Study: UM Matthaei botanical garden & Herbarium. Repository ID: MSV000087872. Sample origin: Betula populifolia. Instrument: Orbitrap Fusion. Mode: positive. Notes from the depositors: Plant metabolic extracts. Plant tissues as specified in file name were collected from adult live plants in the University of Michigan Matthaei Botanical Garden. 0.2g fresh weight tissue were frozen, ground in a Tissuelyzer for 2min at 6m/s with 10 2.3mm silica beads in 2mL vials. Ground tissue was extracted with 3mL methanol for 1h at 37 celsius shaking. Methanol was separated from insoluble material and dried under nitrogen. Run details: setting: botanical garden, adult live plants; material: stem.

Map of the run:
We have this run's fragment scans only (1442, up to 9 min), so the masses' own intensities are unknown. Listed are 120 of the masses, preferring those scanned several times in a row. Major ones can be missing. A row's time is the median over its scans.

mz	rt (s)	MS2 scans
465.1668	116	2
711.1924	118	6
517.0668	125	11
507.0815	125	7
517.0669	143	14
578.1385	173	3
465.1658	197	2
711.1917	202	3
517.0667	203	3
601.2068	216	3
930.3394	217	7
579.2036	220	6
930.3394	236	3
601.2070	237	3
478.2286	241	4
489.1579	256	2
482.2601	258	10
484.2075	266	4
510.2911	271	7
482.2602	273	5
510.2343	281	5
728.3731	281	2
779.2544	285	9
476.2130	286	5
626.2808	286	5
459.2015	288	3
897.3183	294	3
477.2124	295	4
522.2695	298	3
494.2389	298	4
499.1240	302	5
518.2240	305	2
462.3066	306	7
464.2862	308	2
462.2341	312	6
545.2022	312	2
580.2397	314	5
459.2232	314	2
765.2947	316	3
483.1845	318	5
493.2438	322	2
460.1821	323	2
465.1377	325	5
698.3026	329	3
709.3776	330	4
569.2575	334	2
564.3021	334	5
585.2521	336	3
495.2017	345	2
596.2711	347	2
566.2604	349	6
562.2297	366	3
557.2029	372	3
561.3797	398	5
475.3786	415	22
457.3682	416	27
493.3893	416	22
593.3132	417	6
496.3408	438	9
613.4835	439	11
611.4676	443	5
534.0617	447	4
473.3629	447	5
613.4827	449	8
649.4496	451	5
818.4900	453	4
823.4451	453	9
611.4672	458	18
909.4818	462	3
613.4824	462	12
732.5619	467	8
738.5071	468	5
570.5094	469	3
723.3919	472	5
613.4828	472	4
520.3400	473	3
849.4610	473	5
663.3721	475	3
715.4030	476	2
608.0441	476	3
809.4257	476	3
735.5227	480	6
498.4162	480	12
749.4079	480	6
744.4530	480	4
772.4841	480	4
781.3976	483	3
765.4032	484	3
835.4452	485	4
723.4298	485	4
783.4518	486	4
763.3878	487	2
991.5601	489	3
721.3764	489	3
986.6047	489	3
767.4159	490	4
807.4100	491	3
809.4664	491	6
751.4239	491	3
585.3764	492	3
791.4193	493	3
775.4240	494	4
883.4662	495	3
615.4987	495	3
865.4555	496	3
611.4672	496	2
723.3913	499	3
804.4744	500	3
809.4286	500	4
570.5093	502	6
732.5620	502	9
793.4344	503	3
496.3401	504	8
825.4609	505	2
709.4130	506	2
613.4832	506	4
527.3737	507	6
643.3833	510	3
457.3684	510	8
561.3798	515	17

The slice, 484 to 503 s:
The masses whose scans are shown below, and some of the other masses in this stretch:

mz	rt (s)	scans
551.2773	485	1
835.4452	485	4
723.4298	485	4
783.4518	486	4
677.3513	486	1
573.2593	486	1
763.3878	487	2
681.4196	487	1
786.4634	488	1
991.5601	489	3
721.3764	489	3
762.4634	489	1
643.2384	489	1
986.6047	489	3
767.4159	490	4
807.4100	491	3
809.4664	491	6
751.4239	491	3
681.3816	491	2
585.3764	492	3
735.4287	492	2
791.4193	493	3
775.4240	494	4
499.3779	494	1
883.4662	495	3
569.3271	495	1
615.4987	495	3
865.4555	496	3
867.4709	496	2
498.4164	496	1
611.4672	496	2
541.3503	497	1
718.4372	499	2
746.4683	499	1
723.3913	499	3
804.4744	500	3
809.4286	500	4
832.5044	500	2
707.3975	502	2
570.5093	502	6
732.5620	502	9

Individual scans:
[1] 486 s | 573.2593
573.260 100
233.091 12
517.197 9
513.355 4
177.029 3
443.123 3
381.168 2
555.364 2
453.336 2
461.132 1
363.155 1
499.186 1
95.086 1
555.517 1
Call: Likely formula C29H43O8P ([M+Na]+, ion C29H43NaO8P+). This ion alone may not settle the call.
Fragment ions:
- 95.086: C7H11+
- 177.029: C4H11NaO4P+
- 233.091: C8H19NaO4P+
- 443.123: C21H25NaO7P+
- 461.132: C21H27NaO8P+
- 499.186: C25H33NaO7P+ loss of C4H10O
- 517.197: C25H35NaO8P+ loss of C4H8
- 573.260: C29H43NaO8P+ (precursor)

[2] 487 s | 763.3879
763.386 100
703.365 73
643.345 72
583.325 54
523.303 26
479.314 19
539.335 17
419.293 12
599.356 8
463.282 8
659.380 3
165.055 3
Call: Likely formula C38H60O14 ([M+Na]+, ion C38H60NaO14+).
Fragment ions:
- 165.055: C9H9O3+
- 463.282: C28H40NaO4+
- 523.303: C30H44NaO6+
- 583.325: C32H48NaO8+
- 703.365: C36H56NaO12+ loss of C2H4O2
- 763.386: C38H60NaO14+ (precursor)

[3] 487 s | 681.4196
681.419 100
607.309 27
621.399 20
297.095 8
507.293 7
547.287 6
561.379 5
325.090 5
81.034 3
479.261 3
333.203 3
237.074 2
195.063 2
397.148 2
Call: Best ion formula, uncertain: C32H66KO12+. This ion alone may not settle the call.
Fragment ions:
- 81.034: C5H5O+
- 325.090: C10H22KO9+
- 397.148: C14H30KO10+
- 479.261: C21H44KO9+
- 507.293: C23H48KO9+
- 561.379: C28H58KO8+
- 621.399: C30H62KO10+ loss of C2H4O2
- 681.419: C32H66KO12+ (precursor)

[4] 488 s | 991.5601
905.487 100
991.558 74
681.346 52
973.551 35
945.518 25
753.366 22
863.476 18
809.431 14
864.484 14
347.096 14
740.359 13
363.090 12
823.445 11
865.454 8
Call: Losses from the precursor: H2O to 973.551, C2H6O to 945.518. No confident formula. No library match.

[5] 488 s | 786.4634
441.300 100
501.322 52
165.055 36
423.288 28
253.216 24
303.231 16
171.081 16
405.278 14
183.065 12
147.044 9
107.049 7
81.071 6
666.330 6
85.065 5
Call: Best ion formula, uncertain: C40H68NO14+.
Fragment ions:
- 81.071: C6H9+
- 85.065: C5H9O+
- 107.049: C7H7O+
- 147.044: C9H7O2+
- 165.055: C9H9O3+
- 171.081: C12H11O+
- 183.065: C9H11O4+
- 253.216: C16H29O2+
- 303.231: C20H31O2+
- 405.278: C28H37O2+
- 423.288: C28H39O3+
- 441.300: C28H41O4+
- 501.322: C30H45O6+

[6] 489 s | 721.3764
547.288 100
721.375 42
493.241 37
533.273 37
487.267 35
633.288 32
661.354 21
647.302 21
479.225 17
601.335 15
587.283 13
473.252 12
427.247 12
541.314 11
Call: Likely formula C36H58O13 ([M+Na]+, ion C36H58NaO13+).
Fragment ions:
- 479.225: C23H36NaO9+
- 541.314: C30H46NaO7+
- 587.283: C30H44NaO10+
- 633.288: C31H46NaO12+ loss of C5H12O
- 647.302: C32H48NaO12+ loss of C4H10O
- 661.354: C34H54NaO11+ loss of C2H4O2
- 721.375: C36H58NaO13+ (precursor)

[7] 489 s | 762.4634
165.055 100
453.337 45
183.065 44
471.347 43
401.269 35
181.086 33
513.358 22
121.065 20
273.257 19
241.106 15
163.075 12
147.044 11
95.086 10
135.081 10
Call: Small ions: 135.081 C9H11O+, 121.065 C8H9O+, 95.086 C7H11+. No confident formula. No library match.

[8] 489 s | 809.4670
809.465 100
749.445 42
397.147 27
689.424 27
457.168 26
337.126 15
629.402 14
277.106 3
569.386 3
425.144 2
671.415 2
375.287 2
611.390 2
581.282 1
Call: Likely formula C41H70O14 ([M+Na]+, ion C41H70NaO14+).
Fragment ions:
- 277.106: C13H18NaO5+
- 337.126: C15H22NaO7+
- 375.287: C22H40NaO3+
- 397.147: C17H26NaO9+
- 457.168: C19H30NaO11+
- 629.402: C35H58NaO8+
- 749.445: C39H66NaO12+ loss of C2H4O2
- 809.465: C41H70NaO14+ (precursor)

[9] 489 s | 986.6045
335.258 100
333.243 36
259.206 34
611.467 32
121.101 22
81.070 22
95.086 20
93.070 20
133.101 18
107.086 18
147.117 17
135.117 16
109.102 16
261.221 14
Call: Small ions: 147.117 C11H15+, 135.117 C10H15+, 133.101 C10H13+, 121.101 C9H13+, 109.102 C8H13+, 107.086 C8H11+, 95.086 C7H11+, 93.070 C7H9+, 81.070 C6H9+. No confident formula. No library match.

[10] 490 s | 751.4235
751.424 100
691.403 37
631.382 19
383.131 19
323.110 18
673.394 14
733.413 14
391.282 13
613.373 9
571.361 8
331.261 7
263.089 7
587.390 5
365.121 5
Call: Best ion formula, uncertain: C38H64NaO13+. This scan alone may not settle the call.
Fragment ions:
- 263.089: C12H16NaO5+
- 323.110: C14H20NaO7+
- 331.261: C20H36NaO2+
- 365.121: C16H22NaO8+
- 383.131: C16H24NaO9+
- 391.282: C22H40NaO4+
- 571.361: C32H52NaO7+
- 587.390: C33H56NaO7+
- 691.403: C36H60NaO11+ loss of C2H4O2
- 733.413: C38H62NaO12+ loss of H2O
- 751.424: C38H64NaO13+ (precursor)

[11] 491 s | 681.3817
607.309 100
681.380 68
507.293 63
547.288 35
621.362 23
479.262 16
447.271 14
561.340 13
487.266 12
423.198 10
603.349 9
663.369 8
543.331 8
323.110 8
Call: Best ion formula, uncertain: C34H58NaO12+.
Fragment ions:
- 323.110: C14H20NaO7+
- 423.198: C20H32NaO8+
- 447.271: C24H40NaO6+
- 487.266: C26H40NaO7+
- 547.288: C28H44NaO9+
- 603.349: C32H52NaO9+ loss of C2H6O3
- 607.309: C30H48NaO11+ loss of C4H10O
- 621.362: C32H54NaO10+ loss of C2H4O2
- 663.369: C34H56NaO11+ loss of H2O
- 681.380: C34H58NaO12+ (precursor)

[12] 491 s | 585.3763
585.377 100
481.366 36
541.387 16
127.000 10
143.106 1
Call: Likely formula C33H54O7 ([M+Na]+, ion C33H54NaO7+).
Fragment ions:
- 127.000: C3H4NaO4+
- 481.366: C30H50NaO3+
- 541.387: C32H54NaO5+ loss of CO2
- 585.377: C33H54NaO7+ (precursor)

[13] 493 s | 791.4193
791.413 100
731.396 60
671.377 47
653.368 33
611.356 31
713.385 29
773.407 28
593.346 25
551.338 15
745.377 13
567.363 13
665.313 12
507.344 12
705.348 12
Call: Losses from the precursor: H2O to 773.407, C2H6O to 745.377, C6H12O6 to 611.356. No confident formula. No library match.

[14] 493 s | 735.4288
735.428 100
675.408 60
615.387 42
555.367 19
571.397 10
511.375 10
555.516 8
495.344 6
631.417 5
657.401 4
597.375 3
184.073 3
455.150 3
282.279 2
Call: Likely formula C38H64O12 ([M+Na]+, ion C38H64NaO12+).
Fragment ions:
- 495.344: C30H48NaO4+
- 511.375: C31H52NaO4+
- 555.367: C32H52NaO6+
- 597.375: C34H54NaO7+
- 631.417: C35H60NaO8+
- 675.408: C36H60NaO10+ loss of C2H4O2
- 735.428: C38H64NaO12+ (precursor)

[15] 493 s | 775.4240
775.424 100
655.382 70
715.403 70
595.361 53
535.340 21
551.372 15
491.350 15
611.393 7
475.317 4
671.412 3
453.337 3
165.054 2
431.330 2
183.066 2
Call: Likely formula C40H64O13 ([M+Na]+, ion C40H64NaO13+).
Fragment ions:
- 475.317: C30H44NaO3+
- 491.350: C31H48NaO3+
- 535.340: C32H48NaO5+
- 595.361: C34H52NaO7+
- 715.403: C38H60NaO11+ loss of C2H4O2
- 775.424: C40H64NaO13+ (precursor)

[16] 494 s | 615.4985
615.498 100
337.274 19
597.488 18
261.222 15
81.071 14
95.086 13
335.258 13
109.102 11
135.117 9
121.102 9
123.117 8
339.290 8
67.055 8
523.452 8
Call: Likely formula C39H66O5 ([M+H]+, ion C39H67O5+).
Fragment ions:
- 67.055: C5H7+
- 81.071: C6H9+
- 95.086: C7H11+
- 109.102: C8H13+
- 121.102: C9H13+
- 123.117: C9H15+
- 135.117: C10H15+
- 261.222: C18H29O+
- 335.258: C21H35O3+
- 337.274: C21H37O3+
- 339.290: C21H39O3+
- 523.452: C36H59O2+ loss of C3H8O3
- 597.488: C39H65O4+ loss of H2O
- 615.498: C39H67O5+ (precursor)

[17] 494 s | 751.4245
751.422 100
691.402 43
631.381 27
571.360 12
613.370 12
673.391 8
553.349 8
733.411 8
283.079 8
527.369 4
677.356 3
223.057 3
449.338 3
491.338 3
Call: Likely formula C38H64O13 ([M+Na]+, ion C38H64NaO13+).
Fragment ions:
- 223.057: C9H12NaO5+
- 283.079: C11H16NaO7+
- 449.338: C29H46NaO2+
- 491.338: C29H47O6+
- 527.369: C31H52NaO5+
- 553.349: C32H50NaO6+
- 571.360: C32H52NaO7+
- 613.370: C34H54NaO8+
- 631.381: C34H56NaO9+
- 673.391: C36H58NaO10+ loss of C2H6O3
- 691.402: C36H60NaO11+ loss of C2H4O2
- 733.411: C38H62NaO12+ loss of H2O
- 751.422: C38H64NaO13+ (precursor)

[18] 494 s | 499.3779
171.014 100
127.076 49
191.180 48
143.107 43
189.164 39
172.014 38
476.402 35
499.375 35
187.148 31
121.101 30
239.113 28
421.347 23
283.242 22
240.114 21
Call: Composition C32H51O4+; not identified further.
Fragment ions:
- 121.101: C9H13+
- 127.076: C7H11O2+
- 143.107: C8H15O2+
- 187.148: C14H19+
- 189.164: C14H21+
- 191.180: C14H23+
- 240.114: C16H16O2+•
- 283.242: C21H31+
- 421.347: C30H45O+ loss of C2H6O3
- 499.375: C32H51O4+ (precursor)

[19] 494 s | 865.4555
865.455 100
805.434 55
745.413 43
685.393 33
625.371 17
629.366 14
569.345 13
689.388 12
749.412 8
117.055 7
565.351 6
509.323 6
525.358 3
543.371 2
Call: Losses from the precursor: C2H4O2 to 805.434, C6H12O6 to 685.393. Small ions: 117.055 C5H9O3+. No confident formula. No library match.

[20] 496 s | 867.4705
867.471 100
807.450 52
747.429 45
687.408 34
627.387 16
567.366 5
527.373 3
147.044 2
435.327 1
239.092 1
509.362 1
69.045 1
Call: Best ion formula, uncertain: C43H72NaO16+.
Fragment ions:
- 567.366: C33H52NaO6+
- 627.387: C35H56NaO8+
- 687.408: C37H60NaO10+
- 807.450: C41H68NaO14+ loss of C2H4O2
- 867.471: C43H72NaO16+ (precursor)

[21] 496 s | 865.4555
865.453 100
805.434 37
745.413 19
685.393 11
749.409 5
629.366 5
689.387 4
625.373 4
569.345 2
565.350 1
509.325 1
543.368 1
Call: Losses from the precursor: C2H4O2 to 805.434, C6H12O6 to 685.393. No confident formula. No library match.

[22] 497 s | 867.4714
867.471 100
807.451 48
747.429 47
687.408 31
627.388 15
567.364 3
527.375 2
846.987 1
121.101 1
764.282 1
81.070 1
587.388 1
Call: Best ion formula, uncertain: C43H72NaO16+.
Fragment ions:
- 567.364: C33H52NaO6+
- 627.388: C35H56NaO8+
- 687.408: C37H60NaO10+
- 807.451: C41H68NaO14+ loss of C2H4O2
- 867.471: C43H72NaO16+ (precursor)

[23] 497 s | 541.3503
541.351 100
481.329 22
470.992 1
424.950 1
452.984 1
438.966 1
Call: Composition C31H50NaO6+; not identified further.
Fragment ions:
- 481.329: C29H46NaO4+ loss of C2H4O2
- 541.351: C31H50NaO6+ (precursor)
Ranked candidates for C31H50O6 [M+Na]+:
- CC(=O)OC1CCC2(C)C(=CC(=O)C3C2C(O)CC2(C)C(C(C)CCC(CCO)C(C)C)CC(O)C32)C1 (0.14)
- CCC(CCC(C)C1CC(O)C2C3C(=O)C=C4CC(OC(C)=O)CCC4(C)C3C(O)CC12C)C(C)CO (0.04)
- other (0.82)

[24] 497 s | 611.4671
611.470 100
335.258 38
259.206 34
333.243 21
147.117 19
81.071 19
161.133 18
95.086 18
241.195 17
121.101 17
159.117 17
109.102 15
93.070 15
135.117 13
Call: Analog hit: DG 36:6 | [M+H]+ | delta -2.0157 | -H2. That gives C39H62O5 ([M+H]+). Most simply two fewer hydrogens (one more ring or double bond), position undetermined. The link is tentative.
Fragment ions:
- 81.071: C6H9+
- 93.070: C7H9+
- 95.086: C7H11+
- 109.102: C8H13+
- 121.101: C9H13+
- 135.117: C10H15+
- 147.117: C11H15+
- 159.117: C12H15+
- 161.133: C12H17+
- 259.206: C18H27O+
- 333.243: C21H33O3+
- 335.258: C21H35O3+
- 611.470: C39H63O5+ (precursor)

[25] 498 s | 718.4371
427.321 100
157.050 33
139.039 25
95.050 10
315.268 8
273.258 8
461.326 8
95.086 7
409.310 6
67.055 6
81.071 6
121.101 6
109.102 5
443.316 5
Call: Small ions: 139.039 C7H7O3+, 121.101 C9H13+, 109.102 C8H13+, 95.086 C7H11+, 95.050 C6H7O+, 81.071 C6H9+, 67.055 C5H7+. No confident formula. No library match.

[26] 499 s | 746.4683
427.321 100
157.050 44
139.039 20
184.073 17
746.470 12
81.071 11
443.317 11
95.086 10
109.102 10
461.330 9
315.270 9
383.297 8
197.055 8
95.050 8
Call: Best ion formula, uncertain: C38H68NO13+. This ion alone may not settle the call.

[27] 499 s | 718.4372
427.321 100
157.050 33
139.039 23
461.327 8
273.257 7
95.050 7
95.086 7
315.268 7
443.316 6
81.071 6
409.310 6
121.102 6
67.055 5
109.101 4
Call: Small ions: 139.039 C7H7O3+, 121.102 C9H13+, 95.086 C7H11+, 95.050 C6H7O+, 81.071 C6H9+. No confident formula. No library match.

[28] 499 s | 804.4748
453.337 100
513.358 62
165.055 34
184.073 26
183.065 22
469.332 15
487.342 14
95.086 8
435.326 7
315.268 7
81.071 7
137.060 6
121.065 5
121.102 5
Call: Small ions: 121.102 C9H13+, 121.065 C8H9O+, 95.086 C7H11+, 81.071 C6H9+. No confident formula. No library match.

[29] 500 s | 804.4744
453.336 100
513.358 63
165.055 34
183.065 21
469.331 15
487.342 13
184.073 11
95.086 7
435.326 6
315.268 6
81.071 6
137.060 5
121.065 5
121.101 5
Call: Small ions: 121.065 C8H9O+, 95.086 C7H11+, 81.071 C6H9+. No confident formula. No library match.

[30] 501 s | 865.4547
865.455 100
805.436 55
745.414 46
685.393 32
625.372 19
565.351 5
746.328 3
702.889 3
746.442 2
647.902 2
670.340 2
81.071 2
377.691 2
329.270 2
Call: Losses from the precursor: C2H4O2 to 805.436, C6H12O6 to 685.393. No confident formula. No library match.

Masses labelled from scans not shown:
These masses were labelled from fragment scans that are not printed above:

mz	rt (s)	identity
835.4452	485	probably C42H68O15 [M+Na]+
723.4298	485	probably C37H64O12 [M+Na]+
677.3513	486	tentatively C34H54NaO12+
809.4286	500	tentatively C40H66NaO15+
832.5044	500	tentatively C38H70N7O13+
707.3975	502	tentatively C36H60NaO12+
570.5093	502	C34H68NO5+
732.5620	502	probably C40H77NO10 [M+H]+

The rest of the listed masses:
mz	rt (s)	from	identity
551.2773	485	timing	probably [M+H]+ of the molecule that gives 573.2593 (C29H43O8P)
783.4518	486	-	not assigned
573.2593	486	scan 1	probably C29H43O8P [M+Na]+
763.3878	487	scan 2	probably C38H60O14 [M+Na]+
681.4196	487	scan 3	tentatively C32H66KO12+
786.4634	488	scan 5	tentatively C40H68NO14+
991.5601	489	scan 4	not assigned
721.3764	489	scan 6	probably C36H58O13 [M+Na]+
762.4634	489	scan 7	not assigned
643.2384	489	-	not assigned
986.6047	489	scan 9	not assigned
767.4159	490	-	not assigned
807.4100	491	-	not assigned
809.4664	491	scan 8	probably C41H70O14 [M+Na]+
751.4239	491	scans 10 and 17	probably C38H64O13 [M+Na]+
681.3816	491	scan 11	tentatively C34H58NaO12+
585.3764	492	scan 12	probably C33H54O7 [M+Na]+
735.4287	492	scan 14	probably C38H64O12 [M+Na]+
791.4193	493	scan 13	not assigned
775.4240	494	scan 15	probably C40H64O13 [M+Na]+
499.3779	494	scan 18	C32H51O4+
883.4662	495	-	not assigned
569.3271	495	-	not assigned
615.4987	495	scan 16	probably C39H66O5 [M+H]+
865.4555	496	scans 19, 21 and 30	not assigned
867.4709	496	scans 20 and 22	tentatively C43H72NaO16+
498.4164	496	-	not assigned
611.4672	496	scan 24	probably C39H62O5 [M+H]+
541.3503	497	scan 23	C31H50NaO6+
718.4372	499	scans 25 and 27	not assigned
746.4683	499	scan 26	tentatively C38H68NO13+
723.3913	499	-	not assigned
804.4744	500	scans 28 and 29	not assigned

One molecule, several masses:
- At 486 s, 2 masses probably come from one molecule, C29H43O8P: 573.2593 [M+Na]+ and 551.2773 [M+H]+.